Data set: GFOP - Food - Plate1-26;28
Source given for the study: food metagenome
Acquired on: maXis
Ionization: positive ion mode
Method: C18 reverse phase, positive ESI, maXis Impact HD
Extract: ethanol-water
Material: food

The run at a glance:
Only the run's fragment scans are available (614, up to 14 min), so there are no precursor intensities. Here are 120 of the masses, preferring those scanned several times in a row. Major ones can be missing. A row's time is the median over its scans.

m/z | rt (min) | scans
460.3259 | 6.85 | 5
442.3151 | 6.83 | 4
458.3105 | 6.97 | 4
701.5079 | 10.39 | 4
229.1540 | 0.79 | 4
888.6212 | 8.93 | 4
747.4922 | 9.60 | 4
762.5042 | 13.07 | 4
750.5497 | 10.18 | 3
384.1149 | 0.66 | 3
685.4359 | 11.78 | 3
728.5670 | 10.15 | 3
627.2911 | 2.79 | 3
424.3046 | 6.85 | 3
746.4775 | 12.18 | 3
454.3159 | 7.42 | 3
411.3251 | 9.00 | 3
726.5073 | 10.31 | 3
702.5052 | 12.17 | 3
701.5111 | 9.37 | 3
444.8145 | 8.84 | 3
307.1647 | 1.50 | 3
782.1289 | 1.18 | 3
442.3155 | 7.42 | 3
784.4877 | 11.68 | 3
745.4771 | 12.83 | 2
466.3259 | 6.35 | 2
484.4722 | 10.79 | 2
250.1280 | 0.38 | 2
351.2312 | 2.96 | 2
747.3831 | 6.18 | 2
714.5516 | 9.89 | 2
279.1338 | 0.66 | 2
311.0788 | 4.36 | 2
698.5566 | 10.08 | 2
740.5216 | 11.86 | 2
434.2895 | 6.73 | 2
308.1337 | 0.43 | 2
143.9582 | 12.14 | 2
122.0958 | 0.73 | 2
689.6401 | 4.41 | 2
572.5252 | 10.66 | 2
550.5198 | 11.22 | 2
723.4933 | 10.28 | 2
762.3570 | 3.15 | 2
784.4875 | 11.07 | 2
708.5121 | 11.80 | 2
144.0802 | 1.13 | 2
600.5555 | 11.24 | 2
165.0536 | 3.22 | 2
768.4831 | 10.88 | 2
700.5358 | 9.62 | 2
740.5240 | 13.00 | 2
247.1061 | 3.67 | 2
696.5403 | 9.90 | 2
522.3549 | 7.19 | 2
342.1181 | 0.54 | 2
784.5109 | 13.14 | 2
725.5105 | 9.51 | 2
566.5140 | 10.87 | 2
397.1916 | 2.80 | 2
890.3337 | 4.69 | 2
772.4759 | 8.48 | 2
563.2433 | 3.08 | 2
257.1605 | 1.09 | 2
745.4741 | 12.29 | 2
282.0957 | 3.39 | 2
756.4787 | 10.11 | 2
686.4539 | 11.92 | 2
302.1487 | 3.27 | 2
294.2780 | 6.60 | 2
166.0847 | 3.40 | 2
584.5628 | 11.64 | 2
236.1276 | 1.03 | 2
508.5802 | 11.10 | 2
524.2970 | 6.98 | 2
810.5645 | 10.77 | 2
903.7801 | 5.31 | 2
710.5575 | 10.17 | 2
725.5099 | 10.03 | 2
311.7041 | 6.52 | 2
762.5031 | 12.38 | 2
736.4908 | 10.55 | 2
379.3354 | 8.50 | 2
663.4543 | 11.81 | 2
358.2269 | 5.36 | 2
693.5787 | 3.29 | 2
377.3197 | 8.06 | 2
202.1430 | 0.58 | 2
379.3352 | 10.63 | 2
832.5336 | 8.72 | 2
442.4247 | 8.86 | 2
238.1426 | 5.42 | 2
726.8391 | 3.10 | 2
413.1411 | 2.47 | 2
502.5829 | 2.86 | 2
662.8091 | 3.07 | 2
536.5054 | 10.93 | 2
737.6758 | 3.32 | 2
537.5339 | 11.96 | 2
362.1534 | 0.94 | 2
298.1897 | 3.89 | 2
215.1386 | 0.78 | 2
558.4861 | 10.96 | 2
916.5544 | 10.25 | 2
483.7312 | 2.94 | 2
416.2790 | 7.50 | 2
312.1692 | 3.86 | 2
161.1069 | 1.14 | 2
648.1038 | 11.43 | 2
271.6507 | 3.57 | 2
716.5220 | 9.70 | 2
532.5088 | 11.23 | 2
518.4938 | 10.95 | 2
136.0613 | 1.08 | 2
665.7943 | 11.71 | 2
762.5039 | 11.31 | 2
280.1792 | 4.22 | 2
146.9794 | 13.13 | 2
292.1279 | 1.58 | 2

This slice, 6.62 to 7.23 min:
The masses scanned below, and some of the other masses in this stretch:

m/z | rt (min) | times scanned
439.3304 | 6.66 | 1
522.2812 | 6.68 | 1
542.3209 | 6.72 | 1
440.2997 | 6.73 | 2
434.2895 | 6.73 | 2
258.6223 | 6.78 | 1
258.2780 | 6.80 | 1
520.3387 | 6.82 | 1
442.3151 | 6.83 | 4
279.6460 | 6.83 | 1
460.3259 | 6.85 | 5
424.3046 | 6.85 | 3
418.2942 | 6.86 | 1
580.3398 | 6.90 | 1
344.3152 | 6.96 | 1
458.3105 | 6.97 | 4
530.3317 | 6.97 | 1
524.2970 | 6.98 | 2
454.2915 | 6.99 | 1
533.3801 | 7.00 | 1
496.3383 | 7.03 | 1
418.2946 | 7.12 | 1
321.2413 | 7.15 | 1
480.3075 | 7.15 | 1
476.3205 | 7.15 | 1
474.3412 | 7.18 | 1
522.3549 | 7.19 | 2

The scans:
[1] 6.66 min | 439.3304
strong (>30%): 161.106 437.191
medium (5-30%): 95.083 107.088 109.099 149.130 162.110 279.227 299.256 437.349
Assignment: No annotation.

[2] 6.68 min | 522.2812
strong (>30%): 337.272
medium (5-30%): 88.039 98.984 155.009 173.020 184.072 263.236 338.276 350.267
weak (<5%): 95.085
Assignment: Probably LPS 18:2, C24H44NO9P, as [M+H]+.
Peaks: 350.267 C21H36NO3+ loss of C3H9O6P; 337.272 C21H37O3+ loss of C3H8NO6P; 263.236 C18H31O+; 184.072 C5H15NO4P+; 173.020 C3H10O6P+; 155.009 C3H8O5P+; 98.984 H4O4P+; 95.085 C7H11+; 88.039 C3H6NO2+

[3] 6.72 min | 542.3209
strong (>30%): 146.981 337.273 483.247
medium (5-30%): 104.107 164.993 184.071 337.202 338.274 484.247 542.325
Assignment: C26H50NNaO7P+; most likely C26H50NO7P as [M+Na]+. No structure assigned.
Peaks: 542.325 C26H50NNaO7P+ precursor; 483.247 C23H41NaO7P+ loss of C3H9N; 146.981 C2H5NaO4P+; 104.107 C5H14NO+

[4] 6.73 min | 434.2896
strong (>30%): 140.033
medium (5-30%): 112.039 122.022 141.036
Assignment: Ranked ion formulas (unconfirmed): C22H44NO5S+ 0.10.

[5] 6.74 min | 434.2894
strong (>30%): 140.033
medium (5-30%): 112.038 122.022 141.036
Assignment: Ranked ion formulas (unconfirmed): C22H44NO5S+ 0.09.

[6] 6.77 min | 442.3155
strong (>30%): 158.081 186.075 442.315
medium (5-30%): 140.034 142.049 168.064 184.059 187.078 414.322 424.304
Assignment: Tentative composition C24H44NO6+.
Peaks: 442.315 C24H44NO6+ precursor; 424.304 C24H42NO5+ loss of H2O; 414.322 C23H44NO5+ loss of CO; 186.075 C8H12NO4+; 184.059 C8H10NO4+; 168.064 C8H10NO3+; 158.081 C7H12NO3+; 142.049 C6H8NO3+; 140.034 C6H6NO3+

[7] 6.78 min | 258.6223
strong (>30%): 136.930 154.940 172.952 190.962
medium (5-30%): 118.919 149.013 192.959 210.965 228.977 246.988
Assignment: Reads as inorganic or metal-containing ion.

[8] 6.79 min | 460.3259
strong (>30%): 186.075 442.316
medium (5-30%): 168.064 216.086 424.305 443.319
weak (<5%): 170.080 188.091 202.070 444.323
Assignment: Tentative composition C24H46NO7+.
Peaks: 442.316 C24H44NO6+ loss of H2O; 424.305 C24H42NO5+ loss of 2 H2O; 216.086 C9H14NO5+; 186.075 C8H12NO4+; 170.080 C8H12NO3+; 168.064 C8H10NO3+

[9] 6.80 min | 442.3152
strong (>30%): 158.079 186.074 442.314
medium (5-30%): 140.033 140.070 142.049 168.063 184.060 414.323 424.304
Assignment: Tentative composition C24H44NO6+.
Peaks: 442.314 C24H44NO6+ precursor; 424.304 C24H42NO5+ loss of H2O; 414.323 C23H44NO5+ loss of CO; 186.074 C8H12NO4+; 184.060 C8H10NO4+; 158.079 C7H12NO3+; 142.049 C6H8NO3+; 140.070 C7H10NO2+; 140.033 C6H6NO3+

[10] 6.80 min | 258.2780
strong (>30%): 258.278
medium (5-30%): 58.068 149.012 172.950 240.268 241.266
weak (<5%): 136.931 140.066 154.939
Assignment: C16H36NO+; most likely C16H35NO as [M+H]+. No structure assigned.

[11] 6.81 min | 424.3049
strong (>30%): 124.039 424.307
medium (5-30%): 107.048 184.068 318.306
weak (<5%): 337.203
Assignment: Tentative composition C24H42NO5+.
Peaks: 424.307 C24H42NO5+ precursor; 124.039 C6H6NO2+; 107.048 C7H7O+

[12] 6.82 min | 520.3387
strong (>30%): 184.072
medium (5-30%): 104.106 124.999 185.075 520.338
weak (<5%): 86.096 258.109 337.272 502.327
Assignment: Fragments are those of a lysophosphatidylcholine. Mass fits LPC 18:2, C26H50NO7P, as [M+H]+.
Peaks: 520.338 C26H51NO7P+ precursor; 502.327 C26H49NO6P+ loss of H2O; 184.072 C5H15NO4P+; 124.999 C2H6O4P+; 104.106 C5H14NO+

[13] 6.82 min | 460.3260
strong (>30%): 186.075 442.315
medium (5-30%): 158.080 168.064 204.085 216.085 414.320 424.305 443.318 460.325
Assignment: Composition C24H46NO7+; not identified further.
Peaks: 460.325 C24H46NO7+ precursor; 442.315 C24H44NO6+ loss of H2O; 424.305 C24H42NO5+ loss of 2 H2O; 414.320 C23H44NO5+ loss of CH2O2; 216.085 C9H14NO5+; 204.085 C8H14NO5+; 186.075 C8H12NO4+; 168.064 C8H10NO3+; 158.080 C7H12NO3+

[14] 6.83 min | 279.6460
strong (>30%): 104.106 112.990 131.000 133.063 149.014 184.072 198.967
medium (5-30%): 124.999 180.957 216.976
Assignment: Not annotated.

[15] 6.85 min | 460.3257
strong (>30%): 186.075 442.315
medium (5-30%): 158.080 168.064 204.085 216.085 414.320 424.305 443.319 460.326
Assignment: Composition C24H46NO7+; not identified further.
Peaks: 460.326 C24H46NO7+ precursor; 442.315 C24H44NO6+ loss of H2O; 424.305 C24H42NO5+ loss of 2 H2O; 414.320 C23H44NO5+ loss of CH2O2; 216.085 C9H14NO5+; 204.085 C8H14NO5+; 186.075 C8H12NO4+; 168.064 C8H10NO3+; 158.080 C7H12NO3+

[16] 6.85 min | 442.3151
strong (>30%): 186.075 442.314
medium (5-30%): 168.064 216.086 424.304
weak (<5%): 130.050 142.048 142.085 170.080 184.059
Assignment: Tentative composition C24H44NO6+.
Peaks: 442.314 C24H44NO6+ precursor; 424.304 C24H42NO5+ loss of H2O; 216.086 C9H14NO5+; 186.075 C8H12NO4+; 184.059 C8H10NO4+; 170.080 C8H12NO3+; 168.064 C8H10NO3+; 142.085 C7H12NO2+; 142.048 C6H8NO3+; 130.050 C5H8NO3+

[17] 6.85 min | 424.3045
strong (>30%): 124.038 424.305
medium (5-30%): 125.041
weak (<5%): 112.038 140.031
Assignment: Composition C24H42NO5+; not identified further.
Peaks: 424.305 C24H42NO5+ precursor; 124.038 C6H6NO2+

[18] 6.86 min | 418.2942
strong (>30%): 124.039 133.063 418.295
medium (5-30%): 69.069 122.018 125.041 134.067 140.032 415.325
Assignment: Ranked ion formulas (unconfirmed): C22H44NO4S+ 0.11. Low-mass fragments fit 69.069 C5H9+.

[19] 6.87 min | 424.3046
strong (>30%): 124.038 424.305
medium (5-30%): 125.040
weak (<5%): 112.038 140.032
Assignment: Composition C24H42NO5+; not identified further.
Peaks: 424.305 C24H42NO5+ precursor; 124.038 C6H6NO2+

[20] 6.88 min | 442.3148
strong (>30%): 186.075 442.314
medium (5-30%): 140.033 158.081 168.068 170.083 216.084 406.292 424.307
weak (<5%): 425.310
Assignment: Tentative composition C24H44NO6+.
Peaks: 442.314 C24H44NO6+ precursor; 424.307 C24H42NO5+ loss of H2O; 406.292 C24H40NO4+ loss of 2 H2O; 216.084 C9H14NO5+; 186.075 C8H12NO4+; 158.081 C7H12NO3+; 140.033 C6H6NO3+

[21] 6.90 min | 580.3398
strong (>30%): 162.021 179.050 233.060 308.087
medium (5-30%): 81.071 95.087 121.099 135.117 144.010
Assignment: [M+H]+ of C30H49N3O6S; a weak lead is CC(C)=CCCC(C)=CCCC(C)=CCCC(C)=CCSCC(NC(=O)CCC(N)C(=O)O)C(=O)NCC(=O)O or something close to it.
Peaks: 162.021 C5H8NO3S+; 144.010 C5H6NO2S+; 135.117 C10H15+; 81.071 C6H9+

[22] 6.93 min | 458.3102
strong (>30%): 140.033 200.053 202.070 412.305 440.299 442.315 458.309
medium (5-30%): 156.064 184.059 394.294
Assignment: Tentative composition C24H44NO7+.
Peaks: 458.309 C24H44NO7+ precursor; 440.299 C24H42NO6+ loss of H2O; 412.305 C23H42NO5+ loss of CH2O2; 394.294 C23H40NO4+ loss of CH2O2 + H2O; 202.070 C8H12NO5+; 200.053 C8H10NO5+; 184.059 C8H10NO4+; 156.064 C7H10NO3+; 140.033 C6H6NO3+

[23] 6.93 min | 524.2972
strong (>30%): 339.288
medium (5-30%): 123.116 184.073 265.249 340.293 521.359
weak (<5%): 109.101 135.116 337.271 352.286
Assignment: Tentatively the lipid LPS 18:1 (C24H46NO9P, [M+H]+).
Peaks: 339.288 C21H39O3+ loss of C3H8NO6P; 337.271 C21H37O3+ loss of C3H10NO6P; 184.073 C5H15NO4P+; 135.116 C10H15+; 123.116 C9H15+

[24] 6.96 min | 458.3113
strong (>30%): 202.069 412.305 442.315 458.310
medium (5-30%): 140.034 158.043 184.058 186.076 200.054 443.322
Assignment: Tentative composition C24H44NO7+.
Peaks: 458.310 C24H44NO7+ precursor; 412.305 C23H42NO5+ loss of CH2O2; 202.069 C8H12NO5+; 200.054 C8H10NO5+; 186.076 C8H12NO4+; 184.058 C8H10NO4+; 158.043 C6H8NO4+; 140.034 C6H6NO3+

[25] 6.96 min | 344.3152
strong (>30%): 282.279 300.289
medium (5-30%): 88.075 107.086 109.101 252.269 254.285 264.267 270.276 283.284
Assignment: C20H42NO3+; most likely C20H41NO3 as [M+H]+. No structure assigned.
Peaks: 300.289 C18H38NO2+ loss of C2H4O; 282.279 C18H36NO+ loss of C2H6O2; 270.276 C17H36NO+ loss of C3H6O2; 264.267 C18H34N+; 254.285 C17H36N+ loss of C3H6O3; 252.269 C17H34N+ loss of C3H8O3; 109.101 C8H13+; 107.086 C8H11+; 88.075 C4H10NO+

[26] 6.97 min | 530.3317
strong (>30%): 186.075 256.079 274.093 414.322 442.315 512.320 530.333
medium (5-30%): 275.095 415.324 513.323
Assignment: Tentative composition C27H48NO9+.
Peaks: 530.333 C27H48NO9+ precursor; 512.320 C27H46NO8+ loss of H2O; 442.315 C24H44NO6+ loss of C3H4O3; 414.322 C23H44NO5+ loss of C4H4O4; 274.093 C11H16NO7+; 256.079 C11H14NO6+; 186.075 C8H12NO4+

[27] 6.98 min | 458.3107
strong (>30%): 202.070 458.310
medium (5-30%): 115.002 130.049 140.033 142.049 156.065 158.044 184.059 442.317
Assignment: Tentative composition C24H44NO7+.
Peaks: 458.310 C24H44NO7+ precursor; 202.070 C8H12NO5+; 184.059 C8H10NO4+; 158.044 C6H8NO4+; 156.065 C7H10NO3+; 142.049 C6H8NO3+; 140.033 C6H6NO3+; 130.049 C5H8NO3+; 115.002 C4H3O4+

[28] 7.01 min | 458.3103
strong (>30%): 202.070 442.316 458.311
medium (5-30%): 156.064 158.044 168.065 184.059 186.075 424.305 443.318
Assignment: Tentative composition C24H44NO7+.
Peaks: 458.311 C24H44NO7+ precursor; 202.070 C8H12NO5+; 186.075 C8H12NO4+; 184.059 C8H10NO4+; 168.065 C8H10NO3+; 158.044 C6H8NO4+; 156.064 C7H10NO3+

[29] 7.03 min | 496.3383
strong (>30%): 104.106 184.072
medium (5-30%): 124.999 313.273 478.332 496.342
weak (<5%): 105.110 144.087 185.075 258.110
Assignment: [M+H]+ of LPC 16:0, C24H50NO7P (rule-based lipid annotation). Branching and the place of the chain on the backbone are not determined.
Peaks: 496.342 C24H51NO7P+ precursor; 478.332 C24H49NO6P+ loss of H2O; 313.273 C19H37O3+ loss of C5H14NO4P; 184.072 C5H15NO4P+; 124.999 C2H6O4P+; 104.106 C5H14NO+

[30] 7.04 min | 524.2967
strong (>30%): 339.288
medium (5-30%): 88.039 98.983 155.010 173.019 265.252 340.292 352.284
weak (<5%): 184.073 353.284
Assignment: [M+H]+ of C24H46NO9P. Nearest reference: LPS 18:1; the fit is partial.
Peaks: 352.284 C21H38NO3+ loss of C3H9O6P; 339.288 C21H39O3+ loss of C3H8NO6P; 265.252 C18H33O+; 173.019 C3H10O6P+; 155.010 C3H8O5P+; 98.983 H4O4P+; 88.039 C3H6NO2+

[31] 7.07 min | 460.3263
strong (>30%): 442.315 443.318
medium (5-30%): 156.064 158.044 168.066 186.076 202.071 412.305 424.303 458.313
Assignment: Tentative composition C24H46NO7+.
Peaks: 442.315 C24H44NO6+ loss of H2O; 424.303 C24H42NO5+ loss of 2 H2O; 412.305 C23H42NO5+ loss of CH4O2; 202.071 C8H12NO5+; 186.076 C8H12NO4+; 168.066 C8H10NO3+; 158.044 C6H8NO4+; 156.064 C7H10NO3+

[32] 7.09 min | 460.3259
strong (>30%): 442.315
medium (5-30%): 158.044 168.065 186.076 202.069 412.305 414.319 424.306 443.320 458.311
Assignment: Tentative composition C24H46NO7+.
Peaks: 442.315 C24H44NO6+ loss of H2O; 424.306 C24H42NO5+ loss of 2 H2O; 414.319 C23H44NO5+ loss of CH2O2; 412.305 C23H42NO5+ loss of CH4O2; 202.069 C8H12NO5+; 186.076 C8H12NO4+; 168.065 C8H10NO3+; 158.044 C6H8NO4+

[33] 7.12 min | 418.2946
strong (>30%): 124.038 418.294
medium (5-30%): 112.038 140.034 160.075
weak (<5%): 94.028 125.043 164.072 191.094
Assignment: Ranked ion formulas (unconfirmed): C22H44NO4S+ 0.32.

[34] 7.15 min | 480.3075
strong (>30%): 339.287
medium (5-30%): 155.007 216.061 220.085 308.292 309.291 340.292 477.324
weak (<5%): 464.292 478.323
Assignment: LPE 18:1, C23H46NO7P, [M+H]+; lysophosphatidylethanolamine by its class-specific fragments. Double-bond position and branching are not determined.
Peaks: 339.287 C21H39O3+ loss of C2H8NO4P; 308.292 C20H38NO+ loss of C3H9O6P; 216.061 C5H15NO6P+

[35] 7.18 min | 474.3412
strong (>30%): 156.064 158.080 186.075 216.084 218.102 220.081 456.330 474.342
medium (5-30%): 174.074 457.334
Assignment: Tentative composition C25H48NO7+.
Peaks: 474.342 C25H48NO7+ precursor; 456.330 C25H46NO6+ loss of H2O; 220.081 C8H14NO6+; 218.102 C9H16NO5+; 216.084 C9H14NO5+; 186.075 C8H12NO4+; 174.074 C7H12NO4+; 158.080 C7H12NO3+; 156.064 C7H10NO3+

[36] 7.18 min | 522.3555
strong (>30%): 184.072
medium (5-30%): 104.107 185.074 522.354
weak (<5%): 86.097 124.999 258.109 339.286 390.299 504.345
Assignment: LPC 18:1, C26H52NO7P, [M+H]+; lysophosphatidylcholine by its class-specific fragments. Double-bond position and branching are not determined.
Peaks: 522.354 C26H53NO7P+ precursor; 504.345 C26H51NO6P+ loss of H2O; 184.072 C5H15NO4P+; 124.999 C2H6O4P+; 104.107 C5H14NO+

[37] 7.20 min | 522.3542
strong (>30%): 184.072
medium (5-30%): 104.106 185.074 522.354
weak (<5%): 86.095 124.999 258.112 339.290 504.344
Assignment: Fragments are those of a lysophosphatidylcholine. Mass fits LPC 18:1, C26H52NO7P, as [M+H]+. Double-bond position and branching are not determined.
Peaks: 522.354 C26H53NO7P+ precursor; 339.290 C21H39O3+ loss of C5H14NO4P; 184.072 C5H15NO4P+; 124.999 C2H6O4P+; 104.106 C5H14NO+

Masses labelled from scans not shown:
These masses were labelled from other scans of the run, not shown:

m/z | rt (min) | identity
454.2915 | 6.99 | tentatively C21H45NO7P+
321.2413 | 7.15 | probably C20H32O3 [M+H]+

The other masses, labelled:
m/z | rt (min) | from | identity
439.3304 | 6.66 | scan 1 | unlabelled
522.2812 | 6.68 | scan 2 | likely LPS 18:2, C24H44NO9P [M+H]+
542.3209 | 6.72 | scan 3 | probably C26H50NO7P [M+Na]+
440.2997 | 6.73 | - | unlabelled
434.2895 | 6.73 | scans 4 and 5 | unlabelled
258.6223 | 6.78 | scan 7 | probably an inorganic or metal-containing ion
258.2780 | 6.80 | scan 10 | probably C16H35NO [M+H]+
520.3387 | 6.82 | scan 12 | LPC 18:2, C26H50NO7P [M+H]+
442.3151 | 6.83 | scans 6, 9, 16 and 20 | tentatively C24H44NO6+
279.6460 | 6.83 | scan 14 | unlabelled
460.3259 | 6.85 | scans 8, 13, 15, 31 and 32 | tentatively C24H46NO7+
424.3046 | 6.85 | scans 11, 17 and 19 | tentatively C24H42NO5+
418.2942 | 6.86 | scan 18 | unlabelled
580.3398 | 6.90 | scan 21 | tentatively CC(C)=CCCC(C)=CCCC(C)=CCCC(C)=CCSCC(NC(=O)CCC(N)C(=O)O)C(=O)NCC(=O)O or an isomer, C30H49N3O6S [M+H]+
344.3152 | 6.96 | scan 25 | probably C20H41NO3 [M+H]+
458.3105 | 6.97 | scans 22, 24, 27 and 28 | tentatively C24H44NO7+
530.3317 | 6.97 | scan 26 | tentatively C27H48NO9+
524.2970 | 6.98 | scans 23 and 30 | tentatively LPS 18:1, C24H46NO9P [M+H]+
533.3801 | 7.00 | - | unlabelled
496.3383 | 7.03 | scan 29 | LPC 16:0, C24H50NO7P [M+H]+
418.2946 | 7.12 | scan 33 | unlabelled
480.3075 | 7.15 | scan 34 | LPE 18:1, C23H46NO7P [M+H]+
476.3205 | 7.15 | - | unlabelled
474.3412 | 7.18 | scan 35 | tentatively C25H48NO7+
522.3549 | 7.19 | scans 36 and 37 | LPC 18:1, C26H52NO7P [M+H]+